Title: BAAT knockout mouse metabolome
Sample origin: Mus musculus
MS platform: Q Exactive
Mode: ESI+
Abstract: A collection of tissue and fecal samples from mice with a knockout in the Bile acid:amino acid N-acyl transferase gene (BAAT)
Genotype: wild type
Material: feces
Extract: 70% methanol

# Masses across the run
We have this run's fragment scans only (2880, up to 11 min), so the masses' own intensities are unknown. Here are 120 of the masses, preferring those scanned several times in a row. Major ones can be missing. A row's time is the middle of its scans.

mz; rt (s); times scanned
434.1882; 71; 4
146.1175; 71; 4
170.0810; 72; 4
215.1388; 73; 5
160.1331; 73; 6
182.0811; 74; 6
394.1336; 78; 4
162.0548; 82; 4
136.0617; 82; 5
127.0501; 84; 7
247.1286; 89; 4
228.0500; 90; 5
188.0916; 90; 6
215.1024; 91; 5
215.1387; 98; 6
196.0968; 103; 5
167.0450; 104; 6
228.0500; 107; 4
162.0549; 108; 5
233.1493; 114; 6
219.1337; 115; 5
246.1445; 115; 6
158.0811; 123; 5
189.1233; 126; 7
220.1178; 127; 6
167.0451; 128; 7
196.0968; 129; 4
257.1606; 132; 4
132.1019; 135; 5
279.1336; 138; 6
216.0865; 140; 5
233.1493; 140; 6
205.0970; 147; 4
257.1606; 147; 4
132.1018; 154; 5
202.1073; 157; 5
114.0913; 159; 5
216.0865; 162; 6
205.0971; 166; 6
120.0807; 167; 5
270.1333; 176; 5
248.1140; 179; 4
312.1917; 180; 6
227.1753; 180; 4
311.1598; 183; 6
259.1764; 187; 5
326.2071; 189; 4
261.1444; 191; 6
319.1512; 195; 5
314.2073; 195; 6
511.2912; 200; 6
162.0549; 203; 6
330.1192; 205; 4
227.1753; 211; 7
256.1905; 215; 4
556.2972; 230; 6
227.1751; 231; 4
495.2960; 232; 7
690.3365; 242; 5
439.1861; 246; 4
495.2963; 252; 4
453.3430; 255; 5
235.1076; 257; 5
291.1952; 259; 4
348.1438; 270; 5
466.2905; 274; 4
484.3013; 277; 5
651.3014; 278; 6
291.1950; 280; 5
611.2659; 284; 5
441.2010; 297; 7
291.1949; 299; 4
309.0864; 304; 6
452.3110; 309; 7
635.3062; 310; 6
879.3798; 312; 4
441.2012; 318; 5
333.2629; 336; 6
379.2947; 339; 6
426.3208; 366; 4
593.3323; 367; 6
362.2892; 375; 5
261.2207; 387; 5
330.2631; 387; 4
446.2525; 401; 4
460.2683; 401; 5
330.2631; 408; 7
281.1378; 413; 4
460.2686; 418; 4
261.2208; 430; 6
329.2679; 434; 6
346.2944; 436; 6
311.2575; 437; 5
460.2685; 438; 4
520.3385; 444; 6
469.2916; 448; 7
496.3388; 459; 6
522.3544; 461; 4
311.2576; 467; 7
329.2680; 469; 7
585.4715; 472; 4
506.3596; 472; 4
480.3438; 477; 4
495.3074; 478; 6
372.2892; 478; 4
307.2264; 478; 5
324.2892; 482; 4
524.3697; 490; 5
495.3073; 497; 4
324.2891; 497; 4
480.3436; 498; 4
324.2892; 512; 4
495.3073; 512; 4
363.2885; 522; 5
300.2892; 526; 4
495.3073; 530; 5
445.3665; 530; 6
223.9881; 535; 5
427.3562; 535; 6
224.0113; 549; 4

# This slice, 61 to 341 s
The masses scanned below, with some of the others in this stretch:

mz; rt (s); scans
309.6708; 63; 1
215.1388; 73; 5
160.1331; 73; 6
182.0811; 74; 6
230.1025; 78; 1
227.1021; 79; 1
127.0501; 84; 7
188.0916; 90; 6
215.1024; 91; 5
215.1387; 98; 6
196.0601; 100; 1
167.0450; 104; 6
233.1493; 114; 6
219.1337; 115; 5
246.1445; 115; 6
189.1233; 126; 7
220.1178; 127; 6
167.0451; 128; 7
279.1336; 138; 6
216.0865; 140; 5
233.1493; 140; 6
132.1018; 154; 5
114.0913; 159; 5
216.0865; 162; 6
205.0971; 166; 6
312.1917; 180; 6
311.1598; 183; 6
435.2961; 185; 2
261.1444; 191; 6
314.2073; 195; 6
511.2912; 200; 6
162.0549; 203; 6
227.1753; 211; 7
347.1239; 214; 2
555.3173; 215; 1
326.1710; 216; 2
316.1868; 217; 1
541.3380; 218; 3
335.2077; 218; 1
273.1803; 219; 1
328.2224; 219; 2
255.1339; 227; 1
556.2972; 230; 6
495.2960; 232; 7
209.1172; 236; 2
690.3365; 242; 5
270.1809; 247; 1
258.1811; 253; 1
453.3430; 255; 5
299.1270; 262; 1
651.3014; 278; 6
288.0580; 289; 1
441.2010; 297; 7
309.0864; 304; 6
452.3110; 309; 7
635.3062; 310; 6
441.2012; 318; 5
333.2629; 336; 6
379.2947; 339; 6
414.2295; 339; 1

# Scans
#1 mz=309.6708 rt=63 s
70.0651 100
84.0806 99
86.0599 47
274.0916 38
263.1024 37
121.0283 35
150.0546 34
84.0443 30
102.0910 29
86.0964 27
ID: Fragments with one fitting formula: 102.0910 C5H12NO+, 86.0964 C5H12N+, 86.0599 C4H8NO+, 84.0806 C5H10N+, 84.0443 C4H6NO+, 70.0651 C4H8N+.

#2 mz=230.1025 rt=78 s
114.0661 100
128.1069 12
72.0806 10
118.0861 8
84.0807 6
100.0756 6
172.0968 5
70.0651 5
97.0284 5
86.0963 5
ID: Best ion formula, uncertain: C10H16NO5+. A better scan would help confirm this.

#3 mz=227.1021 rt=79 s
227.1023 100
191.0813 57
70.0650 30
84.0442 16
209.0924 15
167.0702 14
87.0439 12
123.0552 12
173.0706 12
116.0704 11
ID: Ion formula C10H15N2O4+; adduct and structure open. Confidence 0.99.
Chance of each structure for C10H14N2O4 [M+H]+:
- O=C(O)CCC1C=NC(CCC(=O)O)C=N1, p=20%
- Cyclo(Pro-Glu), O=C(O)CCC1NC(=O)C2CCCN2C1=O, p=8%
- Pelopurin B, O=C1N2CCCC2(O)C(=O)N2CCCC12O, p=7%
- 2,5-bis(2-hydroxyethylamino)cyclohexa-2,5-diene-1,4-dione, O=C1C=C(NCCO)C(=O)C=C1NCCO, p=3%
- other, p=62%
Peaks:
- 227.1023 = precursor
- 209.0924 = C10H13N2O3+ (loss of H2O)
- 191.0813 = C10H11N2O2+ (loss of 2 H2O)
- 173.0706 = C10H9N2O+ (loss of 3 H2O)
- 167.0702 = C9H11O3+ (loss of CH4N2O)
- 123.0552 = C6H7N2O+
- 116.0704 = C5H10NO2+
- 87.0439 = C4H7O2+
- 84.0442 = C4H6NO+
- 70.0650 = C4H8N+

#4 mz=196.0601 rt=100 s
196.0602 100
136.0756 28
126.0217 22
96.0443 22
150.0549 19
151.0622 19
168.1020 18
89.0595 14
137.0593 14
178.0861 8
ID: Ion formula C9H10NO4+; adduct and structure open. Confidence 0.99.
Peaks:
- 196.0602 = precursor
- 151.0622 = C8H9NO2+•
- 150.0549 = C8H8NO2+ (loss of CH2O2)
- 137.0593 = C8H9O2+ (loss of CHNO2)
- 96.0443 = C5H6NO+

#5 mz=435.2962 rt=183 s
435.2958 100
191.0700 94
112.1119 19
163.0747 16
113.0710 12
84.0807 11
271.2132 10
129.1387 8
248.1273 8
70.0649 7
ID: Formula only (level 4): C23H38N4O4, [M+H]+.
Peaks:
- 435.2958 = precursor
- 271.2132 = C13H27N4O2+
- 248.1273 = C14H18NO3+
- 191.0700 = C11H11O3+
- 163.0747 = C10H11O2+
- 129.1387 = C7H17N2+
- 113.0710 = C5H9N2O+
- 112.1119 = C7H14N+
- 84.0807 = C5H10N+
- 70.0649 = C4H8N+

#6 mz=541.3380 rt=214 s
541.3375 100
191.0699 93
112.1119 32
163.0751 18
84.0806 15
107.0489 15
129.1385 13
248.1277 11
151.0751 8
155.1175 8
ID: Likely formula C30H44N4O5 ([M+H]+, ion C30H45N4O5+). Confidence 0.89.
Peaks:
- 541.3375 = precursor
- 248.1277 = C14H18NO3+
- 191.0699 = C11H11O3+
- 163.0751 = C10H11O2+
- 155.1175 = C8H15N2O+
- 151.0751 = C9H11O2+
- 129.1385 = C7H17N2+
- 112.1119 = C7H14N+
- 107.0489 = C7H7O+
- 84.0806 = C5H10N+

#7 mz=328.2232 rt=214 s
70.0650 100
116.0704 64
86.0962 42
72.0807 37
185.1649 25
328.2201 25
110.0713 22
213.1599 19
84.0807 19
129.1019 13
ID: Likely formula C16H29N3O4 ([M+H]+, ion C16H30N3O4+). Confidence 0.96. Likely class: Carboxylic acids and derivatives.
Chance of each structure for C16H29N3O4 [M+H]+:
- Ile-Val-Pro, CCC(C)C(N)C(=O)NC(C(=O)N1CCCC1C(=O)O)C(C)C, p=14%
- Leu-Val-Pro, CC(C)CC(N)C(=O)NC(C(=O)N1CCCC1C(=O)O)C(C)C, p=6%
- Val-Ile-Pro, CCC(C)C(NC(=O)C(N)C(C)C)C(=O)N1CCCC1C(=O)O, p=6%
- other, p=74%
Peaks:
- 328.2201 = precursor
- 213.1599 = C11H21N2O2+
- 185.1649 = C10H21N2O+
- 129.1019 = C6H13N2O+
- 116.0704 = C5H10NO2+
- 110.0713 = C5H8N3+
- 86.0962 = C5H12N+
- 84.0807 = C5H10N+
- 72.0807 = C4H10N+
- 70.0650 = C4H8N+

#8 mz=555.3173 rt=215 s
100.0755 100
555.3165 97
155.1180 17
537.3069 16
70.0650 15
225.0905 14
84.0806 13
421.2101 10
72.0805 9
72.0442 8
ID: Precursor loses H2O to 537.3069. Fragments with one fitting formula: 155.1180 C8H15N2O+, 100.0755 C5H10NO+, 84.0806 C5H10N+, 72.0805 C4H10N+, 72.0442 C3H6NO+, 70.0650 C4H8N+. Formula candidates: C30H43N4O6+, score 0.40.

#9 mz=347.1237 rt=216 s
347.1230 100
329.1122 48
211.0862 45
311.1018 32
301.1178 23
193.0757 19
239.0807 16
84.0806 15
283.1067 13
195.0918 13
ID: Likely formula C17H18N2O6 ([M+H]+, ion C17H19N2O6+). Confidence 0.89.
Chance of each structure for C17H18N2O6 [M+H]+:
- O=C(O)c1cc2c([nH]c3ccccc32)c(C(O)CC(O)C(O)CO)n1 (in silico), p=18%
- other, p=82%
Peaks:
- 347.1230 = precursor
- 329.1122 = C17H17N2O5+ (loss of H2O)
- 311.1018 = C17H15N2O4+ (loss of 2 H2O)
- 301.1178 = C16H17N2O4+ (loss of CH2O2)
- 283.1067 = C16H15N2O3+ (loss of CH2O2 + H2O)
- 239.0807 = C14H11N2O2+
- 211.0862 = C13H11N2O+
- 195.0918 = C13H11N2+
- 193.0757 = C13H9N2+
- 84.0806 = C5H10N+

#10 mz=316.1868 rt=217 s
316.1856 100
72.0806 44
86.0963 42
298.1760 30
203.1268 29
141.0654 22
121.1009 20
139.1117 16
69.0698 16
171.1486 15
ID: Likely formula C14H25N3O5 ([M+H]+, ion C14H26N3O5+). A better scan would help confirm this. Confidence 0.76.
Chance of each structure for C14H25N3O5 [M+H]+:
- Ser-Pro-Ile, CCC(C)C(NC(=O)C1CCCN1C(=O)C(N)CO)C(=O)O, p=9%
- Ser-Pro-Leu, CC(C)CC(NC(=O)C1CCCN1C(=O)C(N)CO)C(=O)O, p=3%
- other, p=88%
Peaks:
- 316.1856 = precursor
- 298.1760 = C14H24N3O4+ (loss of H2O)
- 203.1268 = C10H19O4+
- 171.1486 = C9H19N2O+
- 141.0654 = C6H9N2O2+
- 139.1117 = C9H15O+
- 121.1009 = C9H13+
- 86.0963 = C5H12N+
- 72.0806 = C4H10N+
- 69.0698 = C5H9+

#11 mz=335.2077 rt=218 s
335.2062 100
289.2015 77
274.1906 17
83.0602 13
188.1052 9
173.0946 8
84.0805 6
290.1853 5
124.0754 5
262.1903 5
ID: Precursor loses CH2O2 to 289.2015. Formula candidates: C17H27N4O3+, score 0.64. Top candidate: [M+H]+ of C17H26N4O3. Under C17H27N4O3+: assigned ions: 290.1853 C16H24N3O2+, 289.2015 C16H25N4O+, 274.1906 C16H24N3O+, 262.1903 C15H24N3O+, 124.0754 C7H10NO+, 84.0805 C5H10N+, 83.0602 C4H7N2+.

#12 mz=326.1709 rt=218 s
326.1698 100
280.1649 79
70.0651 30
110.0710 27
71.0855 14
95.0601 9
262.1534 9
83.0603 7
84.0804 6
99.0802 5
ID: Best ion formula, uncertain: C15H24N3O5+. A better scan would help confirm this. Confidence 0.85.
Peaks:
- 326.1698 = precursor
- 280.1649 = C14H22N3O3+ (loss of CH2O2)
- 110.0710 = C5H8N3+
- 99.0802 = C6H11O+
- 95.0601 = C5H7N2+
- 84.0804 = C5H10N+
- 83.0603 = C4H7N2+
- 71.0855 = C5H11+
- 70.0651 = C4H8N+

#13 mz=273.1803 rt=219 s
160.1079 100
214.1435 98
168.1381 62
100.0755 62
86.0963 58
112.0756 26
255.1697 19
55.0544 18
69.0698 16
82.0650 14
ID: Precursor loses H2O to 255.1697. Fragments with one fitting formula: 168.1381 C10H18NO+, 112.0756 C6H10NO+, 100.0755 C5H10NO+, 86.0963 C5H12N+, 82.0650 C5H8N+, 69.0698 C5H9+, 55.0544 C4H7+.

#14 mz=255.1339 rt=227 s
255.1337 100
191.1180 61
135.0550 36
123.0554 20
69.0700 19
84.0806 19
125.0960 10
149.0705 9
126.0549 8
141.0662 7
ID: Likely formula C12H18N2O4 ([M+H]+, ion C12H19N2O4+). Confidence 0.70.
Peaks:
- 255.1337 = precursor
- 191.1180 = C11H15N2O+ (loss of CH2O2 + H2O)
- 149.0705 = C8H9N2O+
- 141.0662 = C6H9N2O2+
- 135.0550 = C7H7N2O+
- 126.0549 = C6H8NO2+
- 125.0960 = C8H13O+
- 123.0554 = C6H7N2O+
- 84.0806 = C5H10N+
- 69.0700 = C5H9+

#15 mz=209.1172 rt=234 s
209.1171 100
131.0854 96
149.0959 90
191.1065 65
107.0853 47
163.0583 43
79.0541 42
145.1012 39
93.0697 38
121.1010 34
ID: Level 3: related to the [M+H-H2O]+ ion of Dihydrojasmonic Acid, CCCCCC1C(=O)CCC1CC(=O)O, with +O -H2 (+13.9793 Da). That gives C12H17O3+. The scaffold is a hypothesis.
Peaks:
- 209.1171 = precursor
- 191.1065 = C12H15O2+ (loss of H2O)
- 149.0959 = C10H13O+ (loss of C2H4O2)
- 131.0854 = C10H11+ (loss of C2H6O3)
- 121.1010 = C9H13+ (loss of C3H4O3)
- 107.0853 = C8H11+
- 93.0697 = C7H9+
- 79.0541 = C6H7+

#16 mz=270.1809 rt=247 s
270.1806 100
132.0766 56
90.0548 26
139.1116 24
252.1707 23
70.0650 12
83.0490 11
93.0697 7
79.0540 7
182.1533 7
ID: Best ion formula, uncertain: C13H24N3O3+. Confidence 0.68. Likely class: Carboxylic acids and derivatives.
Peaks:
- 270.1806 = precursor
- 252.1707 = C13H22N3O2+ (loss of H2O)
- 182.1533 = C11H20NO+ (loss of C2H4N2O2)
- 139.1116 = C9H15O+
- 132.0766 = C4H10N3O2+
- 93.0697 = C7H9+
- 90.0548 = C3H8NO2+
- 83.0490 = C5H7O+
- 79.0540 = C6H7+
- 70.0650 = C4H8N+

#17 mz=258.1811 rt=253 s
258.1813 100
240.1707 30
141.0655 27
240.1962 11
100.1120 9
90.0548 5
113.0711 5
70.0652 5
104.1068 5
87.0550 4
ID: Best ion formula, uncertain: C12H24N3O3+. Confidence 0.56.
Peaks:
- 258.1813 = precursor
- 240.1707 = C12H22N3O2+ (loss of H2O)
- 141.0655 = C6H9N2O2+
- 113.0711 = C5H9N2O+
- 104.1068 = C5H14NO+
- 100.1120 = C6H14N+
- 90.0548 = C3H8NO2+
- 87.0550 = C3H7N2O+
- 70.0652 = C4H8N+

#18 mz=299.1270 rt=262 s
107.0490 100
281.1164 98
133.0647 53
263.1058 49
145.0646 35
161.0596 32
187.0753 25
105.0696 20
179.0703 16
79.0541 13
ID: Precursor loses H2O to 281.1164, 2 H2O to 263.1058. Fragments with one fitting formula: 107.0490 C7H7O+, 105.0696 C8H9+, 79.0541 C6H7+.

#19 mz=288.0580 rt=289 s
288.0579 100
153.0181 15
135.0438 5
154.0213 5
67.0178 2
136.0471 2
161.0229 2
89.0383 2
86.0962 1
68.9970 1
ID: Fragments with one fitting formula: 86.0962 C5H12N+, 67.0178 C4H3O+.

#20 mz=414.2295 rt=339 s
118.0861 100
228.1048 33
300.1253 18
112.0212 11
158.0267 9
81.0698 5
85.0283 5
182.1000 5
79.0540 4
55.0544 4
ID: Formula candidates: C21H36NO5S+, score 0.80. Top candidate: [M+H]+ of C21H35NO5S. Under C21H36NO5S+: assigned ions: 300.1253 C14H22NO4S+, 228.1048 C11H18NO2S+, 182.1000 C10H16NS+, 158.0267 C6H8NO2S+, 118.0861 C5H12NO2+, 112.0212 C5H6NS+, 85.0283 C4H5O2+, 81.0698 C6H9+.

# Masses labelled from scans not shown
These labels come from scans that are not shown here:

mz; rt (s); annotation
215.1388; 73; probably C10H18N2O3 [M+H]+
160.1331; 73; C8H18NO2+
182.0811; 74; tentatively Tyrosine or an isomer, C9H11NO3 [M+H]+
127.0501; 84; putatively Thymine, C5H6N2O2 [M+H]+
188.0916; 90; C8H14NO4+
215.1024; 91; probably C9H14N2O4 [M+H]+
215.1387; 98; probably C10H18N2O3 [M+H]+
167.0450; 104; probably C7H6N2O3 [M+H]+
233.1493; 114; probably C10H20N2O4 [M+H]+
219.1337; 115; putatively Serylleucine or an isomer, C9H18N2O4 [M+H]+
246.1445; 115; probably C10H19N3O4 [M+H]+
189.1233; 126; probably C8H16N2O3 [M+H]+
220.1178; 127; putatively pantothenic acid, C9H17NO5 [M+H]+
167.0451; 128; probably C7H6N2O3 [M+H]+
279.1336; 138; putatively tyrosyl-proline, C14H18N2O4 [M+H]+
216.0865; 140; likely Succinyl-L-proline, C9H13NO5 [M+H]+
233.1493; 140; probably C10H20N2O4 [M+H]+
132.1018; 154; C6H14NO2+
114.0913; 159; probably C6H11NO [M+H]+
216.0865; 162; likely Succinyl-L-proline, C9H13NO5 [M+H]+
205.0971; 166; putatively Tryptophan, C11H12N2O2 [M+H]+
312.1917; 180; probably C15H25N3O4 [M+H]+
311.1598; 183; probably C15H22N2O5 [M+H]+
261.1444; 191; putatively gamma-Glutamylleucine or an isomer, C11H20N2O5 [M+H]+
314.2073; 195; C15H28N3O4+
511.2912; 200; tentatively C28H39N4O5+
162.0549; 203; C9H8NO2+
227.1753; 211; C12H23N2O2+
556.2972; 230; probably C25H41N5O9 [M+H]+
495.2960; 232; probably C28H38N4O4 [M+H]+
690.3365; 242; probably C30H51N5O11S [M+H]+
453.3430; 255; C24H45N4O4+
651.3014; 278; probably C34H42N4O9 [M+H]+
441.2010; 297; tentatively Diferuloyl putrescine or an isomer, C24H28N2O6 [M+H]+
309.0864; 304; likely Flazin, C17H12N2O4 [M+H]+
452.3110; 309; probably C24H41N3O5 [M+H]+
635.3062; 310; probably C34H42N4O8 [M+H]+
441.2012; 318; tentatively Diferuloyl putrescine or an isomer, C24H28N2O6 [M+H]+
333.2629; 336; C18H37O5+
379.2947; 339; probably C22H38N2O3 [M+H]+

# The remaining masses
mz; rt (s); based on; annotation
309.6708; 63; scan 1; unassigned
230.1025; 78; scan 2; tentatively C10H16NO5+
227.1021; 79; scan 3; C10H15N2O4+
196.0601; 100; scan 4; C9H10NO4+
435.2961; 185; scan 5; probably C23H38N4O4 [M+H]+
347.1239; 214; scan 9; probably C17H18N2O6 [M+H]+
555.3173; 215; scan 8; unassigned
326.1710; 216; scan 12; tentatively C15H24N3O5+
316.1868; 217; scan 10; probably C14H25N3O5 [M+H]+
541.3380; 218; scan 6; probably C30H44N4O5 [M+H]+
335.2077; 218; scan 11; unassigned
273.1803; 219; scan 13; unassigned
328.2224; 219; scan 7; probably C16H29N3O4 [M+H]+
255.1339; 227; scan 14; probably C12H18N2O4 [M+H]+
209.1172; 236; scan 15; C12H17O3+
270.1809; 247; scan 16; tentatively C13H24N3O3+
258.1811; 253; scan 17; tentatively C12H24N3O3+
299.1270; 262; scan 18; unassigned
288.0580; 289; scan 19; unassigned
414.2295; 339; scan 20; unassigned